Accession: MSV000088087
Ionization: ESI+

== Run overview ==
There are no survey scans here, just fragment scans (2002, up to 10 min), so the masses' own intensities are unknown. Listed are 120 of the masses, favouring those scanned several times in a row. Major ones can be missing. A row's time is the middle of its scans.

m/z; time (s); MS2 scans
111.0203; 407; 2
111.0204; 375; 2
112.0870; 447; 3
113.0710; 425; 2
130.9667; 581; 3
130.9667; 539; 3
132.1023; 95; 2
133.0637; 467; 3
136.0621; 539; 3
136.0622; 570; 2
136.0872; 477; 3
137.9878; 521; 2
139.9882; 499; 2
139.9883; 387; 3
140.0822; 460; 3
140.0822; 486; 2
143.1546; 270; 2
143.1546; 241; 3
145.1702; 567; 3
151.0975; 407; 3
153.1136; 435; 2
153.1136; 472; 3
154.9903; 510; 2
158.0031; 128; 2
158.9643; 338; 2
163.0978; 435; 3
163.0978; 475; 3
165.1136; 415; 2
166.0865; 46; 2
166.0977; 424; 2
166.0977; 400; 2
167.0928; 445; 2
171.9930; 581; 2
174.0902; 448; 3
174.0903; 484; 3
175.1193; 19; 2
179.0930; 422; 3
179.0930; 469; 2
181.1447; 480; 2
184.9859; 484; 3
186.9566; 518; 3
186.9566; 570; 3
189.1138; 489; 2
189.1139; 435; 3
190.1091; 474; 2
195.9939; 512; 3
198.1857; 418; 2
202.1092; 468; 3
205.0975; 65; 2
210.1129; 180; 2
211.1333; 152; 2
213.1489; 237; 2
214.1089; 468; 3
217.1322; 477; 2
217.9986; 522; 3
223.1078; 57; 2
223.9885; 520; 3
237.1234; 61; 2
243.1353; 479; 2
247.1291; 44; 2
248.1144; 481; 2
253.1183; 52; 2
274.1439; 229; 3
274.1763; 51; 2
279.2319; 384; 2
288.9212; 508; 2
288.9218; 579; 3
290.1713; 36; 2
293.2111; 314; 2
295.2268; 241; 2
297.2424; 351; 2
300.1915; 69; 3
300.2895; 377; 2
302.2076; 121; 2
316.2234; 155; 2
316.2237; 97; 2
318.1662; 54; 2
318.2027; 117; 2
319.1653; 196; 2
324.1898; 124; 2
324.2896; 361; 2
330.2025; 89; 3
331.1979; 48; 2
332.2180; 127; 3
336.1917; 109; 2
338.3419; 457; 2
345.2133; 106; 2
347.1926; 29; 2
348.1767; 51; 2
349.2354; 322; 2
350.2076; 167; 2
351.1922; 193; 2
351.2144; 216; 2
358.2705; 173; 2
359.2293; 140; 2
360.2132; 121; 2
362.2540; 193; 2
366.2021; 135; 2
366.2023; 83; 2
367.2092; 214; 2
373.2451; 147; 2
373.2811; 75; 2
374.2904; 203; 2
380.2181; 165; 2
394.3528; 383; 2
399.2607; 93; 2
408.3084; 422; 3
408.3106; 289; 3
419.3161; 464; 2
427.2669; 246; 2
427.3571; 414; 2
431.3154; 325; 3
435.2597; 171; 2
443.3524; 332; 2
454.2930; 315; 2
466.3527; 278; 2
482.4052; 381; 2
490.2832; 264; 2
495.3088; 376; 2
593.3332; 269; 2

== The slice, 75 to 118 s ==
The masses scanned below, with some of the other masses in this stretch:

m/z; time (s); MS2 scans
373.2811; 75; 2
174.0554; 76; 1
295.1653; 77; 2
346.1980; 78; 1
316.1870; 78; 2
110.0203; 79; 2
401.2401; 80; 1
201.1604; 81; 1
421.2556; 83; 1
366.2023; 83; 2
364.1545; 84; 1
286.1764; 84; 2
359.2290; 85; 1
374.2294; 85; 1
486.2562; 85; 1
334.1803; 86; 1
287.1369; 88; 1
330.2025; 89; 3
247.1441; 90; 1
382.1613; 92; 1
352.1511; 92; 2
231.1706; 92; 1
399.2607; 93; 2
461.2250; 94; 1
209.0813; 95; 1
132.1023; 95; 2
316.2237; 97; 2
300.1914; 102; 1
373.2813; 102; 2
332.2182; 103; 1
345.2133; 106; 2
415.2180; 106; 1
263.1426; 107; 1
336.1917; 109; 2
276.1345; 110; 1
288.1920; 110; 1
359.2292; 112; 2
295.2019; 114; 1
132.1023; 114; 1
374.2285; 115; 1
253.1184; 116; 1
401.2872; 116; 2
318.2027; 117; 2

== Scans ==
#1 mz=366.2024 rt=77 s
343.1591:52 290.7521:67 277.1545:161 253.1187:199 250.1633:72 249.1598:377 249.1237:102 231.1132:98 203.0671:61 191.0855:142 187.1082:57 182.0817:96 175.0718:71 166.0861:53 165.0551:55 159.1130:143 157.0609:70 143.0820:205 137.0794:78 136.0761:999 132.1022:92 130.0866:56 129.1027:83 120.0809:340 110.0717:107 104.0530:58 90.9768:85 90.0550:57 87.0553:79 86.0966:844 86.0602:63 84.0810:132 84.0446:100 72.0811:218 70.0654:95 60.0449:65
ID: [M+H]+ of C18H27N3O5; a weak lead is Leu-Tyr-Ala, CC(C)CC(N)C(=O)NC(Cc1ccc(O)cc1)C(=O)NC(C)C(=O)O or something close to it.
Chance of each structure for C18H27N3O5 [M+H]+:
  10% Leu-Tyr-Ala, CC(C)CC(N)C(=O)NC(Cc1ccc(O)cc1)C(=O)NC(C)C(=O)O
  6% Ile-Tyr-Ala, CCC(C)C(N)C(=O)NC(Cc1ccc(O)cc1)C(=O)NC(C)C(=O)O
  84% none of these
Assigned peaks:
  60.0449 C2H6NO+
  70.0654 C4H8N+
  72.0811 C4H10N+
  84.0446 C4H6NO+
  84.0810 C5H10N+
  86.0602 C4H8NO+
  86.0966 C5H12N+
  87.0553 C3H7N2O+
  90.0550 C3H8NO2+
  110.0717 C5H8N3+
  120.0809 C8H10N+
  129.1027 C6H13N2O+
  130.0866 C6H12NO2+
  132.1022 C6H14NO2+
  136.0761 C8H10NO+
  143.0820 C6H11N2O2+
  157.0609 C6H9N2O3+
  159.1130 C7H15N2O2+
  165.0551 C9H9O3+
  166.0861 C9H12NO2+
  175.0718 C6H11N2O4+
  182.0817 C9H12NO3+
  187.1082 C8H15N2O3+
  191.0855 C15H11+
  203.0671 C7H11N2O5+
  231.1132 C13H15N2O2+
  249.1237 C13H17N2O3+
  249.1598 C14H21N2O2+
  253.1187 C12H17N2O4+
  277.1545 C15H21N2O3+

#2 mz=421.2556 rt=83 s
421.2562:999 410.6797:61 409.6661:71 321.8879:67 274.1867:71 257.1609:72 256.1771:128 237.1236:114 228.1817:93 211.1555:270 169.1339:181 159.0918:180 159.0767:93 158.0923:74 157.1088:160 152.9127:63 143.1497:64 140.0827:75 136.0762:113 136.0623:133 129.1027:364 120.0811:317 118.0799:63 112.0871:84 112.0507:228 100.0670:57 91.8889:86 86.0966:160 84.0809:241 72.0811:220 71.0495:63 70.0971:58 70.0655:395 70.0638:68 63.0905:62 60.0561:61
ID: Ion formula probably C20H33N6O4+.
Chance of each structure for C20H32N6O4 [M+H]+:
  22% Val-Arg-Phe, CC(C)C(N)C(=O)NC(CCCN=C(N)N)C(=O)NC(Cc1ccccc1)C(=O)O
  9% Arg-Val-Phe, CC(C)C(NC(=O)C(N)CCCN=C(N)N)C(=O)NC(Cc1ccccc1)C(=O)O
  6% phenylalanylvalylarginine, CC(C)C(NC(=O)C(N)Cc1ccccc1)C(=O)NC(CCCN=C(N)N)C(=O)O
  5% Arg-Phe-Val, CC(C)C(NC(=O)C(Cc1ccccc1)NC(=O)C(N)CCCN=C(N)N)C(=O)O
  58% none of these
Assigned peaks:
  70.0655 C4H8N+
  71.0495 C4H7O+
  72.0811 C4H10N+
  84.0809 C5H10N+
  86.0966 C5H12N+
  112.0507 C4H6N3O+
  112.0871 C5H10N3+
  120.0811 C8H10N+
  129.1027 C6H13N2O+
  136.0623 C5H6N5+
  136.0762 C8H10NO+
  140.0827 C6H10N3O+
  157.1088 C6H13N4O+
  158.0923 C6H12N3O2+
  159.0767 C6H11N2O3+
  159.0918 C10H11N2+
  169.1339 C9H17N2O+
  211.1555 C10H19N4O+
  228.1817 C10H22N5O+
  237.1236 C12H17N2O3+
  256.1771 C11H22N5O2+
  257.1609 C11H21N4O3+
  421.2562 C20H33N6O4+ precursor

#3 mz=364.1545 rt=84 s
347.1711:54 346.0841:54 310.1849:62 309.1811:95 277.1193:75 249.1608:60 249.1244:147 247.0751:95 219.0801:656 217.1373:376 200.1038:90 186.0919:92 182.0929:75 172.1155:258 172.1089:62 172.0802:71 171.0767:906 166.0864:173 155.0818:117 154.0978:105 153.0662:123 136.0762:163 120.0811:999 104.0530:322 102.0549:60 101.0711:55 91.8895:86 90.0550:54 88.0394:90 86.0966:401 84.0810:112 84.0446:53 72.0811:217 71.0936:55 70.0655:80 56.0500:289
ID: Small ions: 171.0767 C7H11N2O3+, 155.0818 C7H11N2O2+, 154.0978 C7H12N3O+, 153.0662 C7H9N2O2+, 136.0762 C8H10NO+, 120.0811 C8H10N+, 102.0549 C4H8NO2+, 101.0711 C4H9N2O+, 90.0550 C3H8NO2+, 88.0394 C3H6NO2+, 86.0966 C5H12N+, 84.0810 C5H10N+, 84.0446 C4H6NO+, 72.0811 C4H10N+, 70.0655 C4H8N+, 56.0500 C3H6N+. Commonly read as 136.0762 (tyrosine immonium), 120.0811 (phenylalanine immonium), 86.0966 (leucine or isoleucine immonium), though other structures fit. No formula scored well. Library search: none.

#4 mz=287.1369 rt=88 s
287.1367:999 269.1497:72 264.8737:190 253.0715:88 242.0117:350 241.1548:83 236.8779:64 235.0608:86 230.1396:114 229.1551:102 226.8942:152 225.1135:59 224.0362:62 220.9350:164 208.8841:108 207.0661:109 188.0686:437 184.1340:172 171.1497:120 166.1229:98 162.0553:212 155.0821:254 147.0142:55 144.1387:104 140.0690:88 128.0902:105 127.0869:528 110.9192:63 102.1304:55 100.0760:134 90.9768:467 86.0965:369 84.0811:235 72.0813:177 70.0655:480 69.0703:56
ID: Ion formula probably C14H20N2NaO3+.
Chance of each structure for C14H20N2O3 [M+Na]+:
  25% Vorinostat, O=C(CCCCCCC(=O)Nc1ccccc1)NO
  4% Propacetamol, CCN(CC)CC(=O)Oc1ccc(NC(C)=O)cc1
  71% none of these
Assigned peaks:
  69.0703 C5H9+
  70.0655 C4H8N+
  72.0813 C4H10N+
  84.0811 C5H10N+
  86.0965 C5H12N+
  100.0760 C5H10NO+
  127.0869 C6H11N2O+
  140.0690 C5H11NNaO2+
  144.1387 C8H18NO+
  155.0821 C7H11N2O2+
  162.0553 C9H8NO2+
  166.1229 C10H16NO+
  184.1340 C10H18NO2+
  188.0686 C9H11NNaO2+
  225.1135 C13H16NNaO+•
  230.1396 C12H19N2NaO+•
  287.1367 C14H20N2NaO3+ precursor

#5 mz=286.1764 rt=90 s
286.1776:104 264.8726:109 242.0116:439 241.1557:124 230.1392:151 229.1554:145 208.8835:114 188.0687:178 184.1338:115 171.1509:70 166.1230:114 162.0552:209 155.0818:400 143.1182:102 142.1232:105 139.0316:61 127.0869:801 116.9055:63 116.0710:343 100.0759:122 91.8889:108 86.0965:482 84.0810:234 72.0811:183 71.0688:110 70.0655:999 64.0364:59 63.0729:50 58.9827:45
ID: C13H24N3O4+; most likely C13H23N3O4 as [M+H]+. No structure assigned.
Assigned peaks:
  70.0655 C4H8N+
  72.0811 C4H10N+
  84.0810 C5H10N+
  86.0965 C5H12N+
  100.0759 C5H10NO+
  116.0710 C5H10NO2+
  127.0869 C6H11N2O+
  142.1232 C8H16NO+
  143.1182 C7H15N2O+
  155.0818 C7H11N2O2+
  166.1230 C10H16NO+
  184.1338 C10H18NO2+
  229.1554 C11H21N2O3+
  230.1392 C11H20NO4+
  241.1557 C12H21N2O3+
  286.1776 C13H24N3O4+ precursor

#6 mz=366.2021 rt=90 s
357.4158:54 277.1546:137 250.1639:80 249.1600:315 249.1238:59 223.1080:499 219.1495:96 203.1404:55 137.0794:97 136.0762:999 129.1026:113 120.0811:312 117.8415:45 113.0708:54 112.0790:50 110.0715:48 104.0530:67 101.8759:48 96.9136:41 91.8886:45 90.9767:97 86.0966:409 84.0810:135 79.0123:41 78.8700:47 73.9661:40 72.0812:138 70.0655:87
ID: C18H28N3O5+; most likely C18H27N3O5 as [M+H]+. No structure assigned.
Assigned peaks:
  70.0655 C4H8N+
  72.0812 C4H10N+
  84.0810 C5H10N+
  86.0966 C5H12N+
  110.0715 C5H8N3+
  113.0708 C5H9N2O+
  120.0811 C8H10N+
  129.1026 C6H13N2O+
  136.0762 C8H10NO+
  203.1404 C9H19N2O3+
  219.1495 C13H19N2O+
  223.1080 C11H15N2O3+
  249.1238 C13H17N2O3+
  249.1600 C14H21N2O2+
  277.1546 C15H21N2O3+

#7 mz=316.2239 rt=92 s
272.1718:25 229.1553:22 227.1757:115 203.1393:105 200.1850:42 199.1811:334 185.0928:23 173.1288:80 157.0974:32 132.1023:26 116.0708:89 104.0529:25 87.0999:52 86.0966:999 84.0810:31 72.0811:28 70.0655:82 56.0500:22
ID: C15H30N3O4+; most likely C15H29N3O4 as [M+H]+. No structure assigned.
Assigned peaks:
  70.0655 C4H8N+
  86.0966 C5H12N+
  116.0708 C5H10NO2+
  173.1288 C8H17N2O2+
  199.1811 C11H23N2O+
  203.1393 C9H19N2O3+
  227.1757 C12H23N2O2+

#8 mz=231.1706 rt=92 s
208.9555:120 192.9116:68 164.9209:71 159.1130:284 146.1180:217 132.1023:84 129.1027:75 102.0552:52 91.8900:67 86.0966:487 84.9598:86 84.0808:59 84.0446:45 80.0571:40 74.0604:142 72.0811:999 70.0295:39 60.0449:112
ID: C11H23N2O3+; most likely C11H22N2O3 as [M+H]+. No structure assigned.
Chance of each structure for C11H22N2O3 [M+H]+:
  12% Valylleucine, CC(C)CC(NC(=O)C(N)C(C)C)C(=O)O
  7% ValylIsoleucine, CCC(C)C(NC(=O)C(N)C(C)C)C(=O)O
  4% Leucylvaline, CC(C)CC(N)C(=O)NC(C(=O)O)C(C)C
  77% none of these
Assigned peaks:
  60.0449 C2H6NO+
  72.0811 C4H10N+
  74.0604 C3H8NO+
  84.0446 C4H6NO+
  84.0808 C5H10N+
  86.0966 C5H12N+
  102.0552 C4H8NO2+
  129.1027 C6H13N2O+
  132.1023 C6H14NO2+
  146.1180 C7H16NO2+
  159.1130 C7H15N2O2+

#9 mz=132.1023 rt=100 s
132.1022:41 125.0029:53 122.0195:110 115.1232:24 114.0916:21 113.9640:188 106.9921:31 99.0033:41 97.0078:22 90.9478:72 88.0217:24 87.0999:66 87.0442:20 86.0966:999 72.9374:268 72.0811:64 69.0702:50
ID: C6H14NO2+; most likely C6H13NO2 as [M+H]+. No structure assigned.
Chance of each structure for C6H13NO2 [M+H]+:
  29% Leucine, CC(C)CC(N)C(=O)O
  12% Isoleucine, CCC(C)C(N)C(=O)O
  5% Norleucine, CCCCC(N)C(=O)O
  54% none of these
Assigned peaks:
  69.0702 C5H9+
  72.0811 C4H10N+
  86.0966 C5H12N+
  132.1022 C6H14NO2+ precursor

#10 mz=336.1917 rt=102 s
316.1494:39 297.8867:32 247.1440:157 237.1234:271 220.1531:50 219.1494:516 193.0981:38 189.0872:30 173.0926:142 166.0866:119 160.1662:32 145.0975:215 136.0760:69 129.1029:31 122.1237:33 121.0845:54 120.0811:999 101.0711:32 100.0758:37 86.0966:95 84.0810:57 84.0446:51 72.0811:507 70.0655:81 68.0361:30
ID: C17H26N3O4+; most likely C17H25N3O4 as [M+H]+. No structure assigned.
Chance of each structure for C17H25N3O4 [M+H]+:
  45% Phe-Val-Ala, CC(NC(=O)C(NC(=O)C(N)Cc1ccccc1)C(C)C)C(=O)O
  8% Phe-Ala-Val, CC(NC(=O)C(N)Cc1ccccc1)C(=O)NC(C(=O)O)C(C)C
  47% none of these
Assigned peaks:
  70.0655 C4H8N+
  72.0811 C4H10N+
  84.0446 C4H6NO+
  84.0810 C5H10N+
  86.0966 C5H12N+
  120.0811 C8H10N+
  136.0760 C8H10NO+
  145.0975 C6H13N2O2+
  166.0866 C9H12NO2+
  173.0926 C7H13N2O3+
  219.1494 C13H19N2O+
  237.1234 C12H17N2O3+
  247.1440 C14H19N2O2+

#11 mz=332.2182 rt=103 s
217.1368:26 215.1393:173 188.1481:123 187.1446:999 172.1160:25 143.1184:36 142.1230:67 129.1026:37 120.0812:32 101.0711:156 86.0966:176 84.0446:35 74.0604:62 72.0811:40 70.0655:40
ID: C15H30N3O5+; most likely C15H29N3O5 as [M+H]+. No structure assigned. Class: Carboxylic acids and derivatives.
Chance of each structure for C15H29N3O5 [M+H]+:
  16% Thr-Leu-Val, CC(C)CC(NC(=O)C(N)C(C)O)C(=O)NC(C(=O)O)C(C)C
  11% Thr-Ile-Val, CCC(C)C(NC(=O)C(N)C(C)O)C(=O)NC(C(=O)O)C(C)C
  73% none of these
Assigned peaks:
  72.0811 C4H10N+
  74.0604 C3H8NO+
  86.0966 C5H12N+
  101.0711 C4H9N2O+
  142.1230 C8H16NO+
  187.1446 C9H19N2O2+
  215.1393 C10H19N2O3+

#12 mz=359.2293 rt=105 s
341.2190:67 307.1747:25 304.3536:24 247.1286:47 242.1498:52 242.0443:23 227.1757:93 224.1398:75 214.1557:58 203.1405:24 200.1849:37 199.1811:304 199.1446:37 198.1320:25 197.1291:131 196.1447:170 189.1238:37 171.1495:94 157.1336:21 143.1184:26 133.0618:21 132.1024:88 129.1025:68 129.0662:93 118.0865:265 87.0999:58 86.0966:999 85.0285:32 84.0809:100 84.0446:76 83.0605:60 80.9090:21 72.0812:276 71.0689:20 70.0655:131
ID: C16H31N4O5+; most likely C16H30N4O5 as [M+H]+. No structure assigned.
Chance of each structure for C16H30N4O5 [M+H]+:
  12% Gln-Leu-Val, CC(C)CC(NC(=O)C(N)CCC(N)=O)C(=O)NC(C(=O)O)C(C)C
  8% Gln-Ile-Val, CCC(C)C(NC(=O)C(N)CCC(N)=O)C(=O)NC(C(=O)O)C(C)C
  80% none of these
Assigned peaks:
  70.0655 C4H8N+
  72.0812 C4H10N+
  83.0605 C4H7N2+
  84.0446 C4H6NO+
  84.0809 C5H10N+
  86.0966 C5H12N+
  118.0865 C5H12NO2+
  129.0662 C5H9N2O2+
  129.1025 C6H13N2O+
  132.1024 C6H14NO2+
  171.1495 C9H19N2O+
  196.1447 C10H18N3O+
  197.1291 C10H17N2O2+
  199.1811 C11H23N2O+
  214.1557 C10H20N3O2+
  224.1398 C11H18N3O2+
  227.1757 C12H23N2O2+
  242.1498 C11H20N3O3+
  247.1286 C10H19N2O5+
  341.2190 C16H29N4O4+

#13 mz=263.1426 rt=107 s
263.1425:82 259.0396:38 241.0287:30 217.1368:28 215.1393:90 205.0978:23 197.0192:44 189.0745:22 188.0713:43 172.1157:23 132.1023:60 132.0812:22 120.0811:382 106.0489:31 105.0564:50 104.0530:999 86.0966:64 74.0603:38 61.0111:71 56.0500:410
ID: Ion formula C11H23N2O3S+; adduct and structure open. Class: Carboxylic acids and derivatives.
Assigned peaks:
  56.0500 C3H6N+
  61.0111 C2H5S+
  86.0966 C5H12N+
  104.0530 C4H10NS+
  120.0811 C8H10N+
  132.1023 C6H14NO2+
  215.1393 C10H19N2O3+
  263.1425 C11H23N2O3S+ precursor

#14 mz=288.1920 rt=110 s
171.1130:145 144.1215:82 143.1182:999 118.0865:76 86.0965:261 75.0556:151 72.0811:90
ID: C13H26N3O4+; most likely C13H25N3O4 as [M+H]+. No structure assigned.
Chance of each structure for C13H25N3O4 [M+H]+:
  23% Gly-Ile-Val, CCC(C)C(NC(=O)CN)C(=O)NC(C(=O)O)C(C)C
  7% Gly-Leu-Val, CC(C)CC(NC(=O)CN)C(=O)NC(C(=O)O)C(C)C
  70% none of these
Assigned peaks:
  72.0811 C4H10N+
  75.0556 C2H7N2O+
  86.0965 C5H12N+
  118.0865 C5H12NO2+
  143.1182 C7H15N2O+
  171.1130 C8H15N2O2+

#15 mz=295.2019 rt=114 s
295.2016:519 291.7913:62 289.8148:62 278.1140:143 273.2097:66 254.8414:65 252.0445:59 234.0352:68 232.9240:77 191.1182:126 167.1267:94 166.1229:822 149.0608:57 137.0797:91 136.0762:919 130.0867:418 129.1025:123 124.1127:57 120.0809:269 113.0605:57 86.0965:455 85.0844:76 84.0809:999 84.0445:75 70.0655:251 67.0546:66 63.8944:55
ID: Ion formula probably C16H27N2O3+.
Assigned peaks:
  67.0546 C5H7+
  70.0655 C4H8N+
  84.0445 C4H6NO+
  84.0809 C5H10N+
  86.0965 C5H12N+
  113.0605 C6H9O2+
  120.0809 C8H10N+
  124.1127 C8H14N+
  129.1025 C6H13N2O+
  130.0867 C6H12NO2+
  136.0762 C8H10NO+
  149.0608 C9H9O2+
  166.1229 C10H16NO+
  191.1182 C11H15N2O+
  295.2016 C16H27N2O3+ precursor

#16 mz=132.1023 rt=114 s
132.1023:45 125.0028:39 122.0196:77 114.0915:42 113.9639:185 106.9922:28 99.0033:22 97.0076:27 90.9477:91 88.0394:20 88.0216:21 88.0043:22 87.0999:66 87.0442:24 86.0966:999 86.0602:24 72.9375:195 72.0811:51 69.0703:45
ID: Ion formula C6H14NO2+; adduct and structure open. May be an in-source fragment.
Assigned peaks:
  69.0703 C5H9+
  72.0811 C4H10N+
  86.0966 C5H12N+
  114.0915 C6H12NO+
  132.1023 C6H14NO2+ precursor

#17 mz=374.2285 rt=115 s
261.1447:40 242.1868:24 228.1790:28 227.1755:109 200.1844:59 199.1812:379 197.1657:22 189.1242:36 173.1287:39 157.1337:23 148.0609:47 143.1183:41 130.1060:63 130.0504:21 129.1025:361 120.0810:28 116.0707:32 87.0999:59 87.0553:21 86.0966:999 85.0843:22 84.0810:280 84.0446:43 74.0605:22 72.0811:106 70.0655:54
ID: [M+H]+ of C17H31N3O6; a weak lead is Ile-Ile-Glu, CCC(C)C(N)C(=O)NC(C(=O)NC(CCC(=O)O)C(=O)O)C(C)CC or something close to it.
Chance of each structure for C17H31N3O6 [M+H]+:
  16% Ile-Ile-Glu, CCC(C)C(N)C(=O)NC(C(=O)NC(CCC(=O)O)C(=O)O)C(C)CC
  10% Leu-Leu-Glu, CC(C)CC(N)C(=O)NC(CC(C)C)C(=O)NC(CCC(=O)O)C(=O)O
  7% Ile-Leu-Glu, CCC(C)C(N)C(=O)NC(CC(C)C)C(=O)NC(CCC(=O)O)C(=O)O
  5% Leu-Ile-Glu, CCC(C)C(NC(=O)C(N)CC(C)C)C(=O)NC(CCC(=O)O)C(=O)O
  62% none of these
Assigned peaks:
  70.0655 C4H8N+
  72.0811 C4H10N+
  84.0446 C4H6NO+
  84.0810 C5H10N+
  86.0966 C5H12N+
  129.1025 C6H13N2O+
  143.1183 C7H15N2O+
  148.0609 C5H10NO4+
  199.1812 C11H23N2O+
  227.1755 C12H23N2O2+
  261.1447 C11H21N2O5+

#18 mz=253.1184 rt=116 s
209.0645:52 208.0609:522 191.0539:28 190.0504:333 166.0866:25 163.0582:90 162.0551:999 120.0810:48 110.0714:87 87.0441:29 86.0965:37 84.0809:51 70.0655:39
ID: C12H17N2O4+; most likely C12H13NO4 as [M+NH4]+. No structure assigned.
Assigned peaks:
  84.0809 C5H10N+
  120.0810 C8H10N+
  162.0551 C9H8NO2+
  190.0504 C10H8NO3+
  208.0609 C10H10NO4+

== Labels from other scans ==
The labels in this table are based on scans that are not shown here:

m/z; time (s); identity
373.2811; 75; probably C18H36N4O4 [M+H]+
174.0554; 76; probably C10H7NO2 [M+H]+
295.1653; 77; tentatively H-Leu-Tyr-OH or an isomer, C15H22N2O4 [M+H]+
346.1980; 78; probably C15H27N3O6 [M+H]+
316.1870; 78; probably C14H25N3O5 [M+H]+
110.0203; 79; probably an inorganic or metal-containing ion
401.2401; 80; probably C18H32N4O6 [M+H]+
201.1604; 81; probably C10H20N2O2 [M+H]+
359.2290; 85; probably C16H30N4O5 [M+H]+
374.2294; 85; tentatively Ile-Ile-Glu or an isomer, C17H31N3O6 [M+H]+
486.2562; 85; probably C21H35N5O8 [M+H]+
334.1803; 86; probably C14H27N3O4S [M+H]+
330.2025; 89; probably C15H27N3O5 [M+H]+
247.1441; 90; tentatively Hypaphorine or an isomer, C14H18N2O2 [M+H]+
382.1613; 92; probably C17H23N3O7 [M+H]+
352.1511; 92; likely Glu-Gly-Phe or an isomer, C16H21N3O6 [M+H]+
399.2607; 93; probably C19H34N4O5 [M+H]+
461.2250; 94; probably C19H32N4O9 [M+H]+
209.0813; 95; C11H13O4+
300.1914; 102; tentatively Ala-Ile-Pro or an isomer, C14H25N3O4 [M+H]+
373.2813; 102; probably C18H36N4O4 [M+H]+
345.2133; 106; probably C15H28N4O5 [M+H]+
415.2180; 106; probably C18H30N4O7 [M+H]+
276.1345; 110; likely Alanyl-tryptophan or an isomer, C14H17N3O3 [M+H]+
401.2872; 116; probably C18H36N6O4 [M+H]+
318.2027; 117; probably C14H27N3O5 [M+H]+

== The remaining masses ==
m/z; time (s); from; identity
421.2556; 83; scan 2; tentatively C20H33N6O4+
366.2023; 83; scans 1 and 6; tentatively Leu-Tyr-Ala or an isomer, C18H27N3O5 [M+H]+
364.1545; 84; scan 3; not assigned
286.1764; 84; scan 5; probably C13H23N3O4 [M+H]+
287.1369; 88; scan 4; tentatively C14H20N2NaO3+
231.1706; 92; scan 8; probably C11H22N2O3 [M+H]+
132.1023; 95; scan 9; probably C6H13NO2 [M+H]+
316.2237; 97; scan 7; probably C15H29N3O4 [M+H]+
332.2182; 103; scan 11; probably C15H29N3O5 [M+H]+
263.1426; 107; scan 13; C11H23N2O3S+
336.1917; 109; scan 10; probably C17H25N3O4 [M+H]+
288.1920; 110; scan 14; probably C13H25N3O4 [M+H]+
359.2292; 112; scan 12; probably C16H30N4O5 [M+H]+
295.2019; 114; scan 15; tentatively C16H27N2O3+
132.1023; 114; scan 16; C6H14NO2+
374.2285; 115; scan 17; tentatively Ile-Ile-Glu or an isomer, C17H31N3O6 [M+H]+
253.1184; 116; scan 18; probably C12H13NO4 [M+NH4]+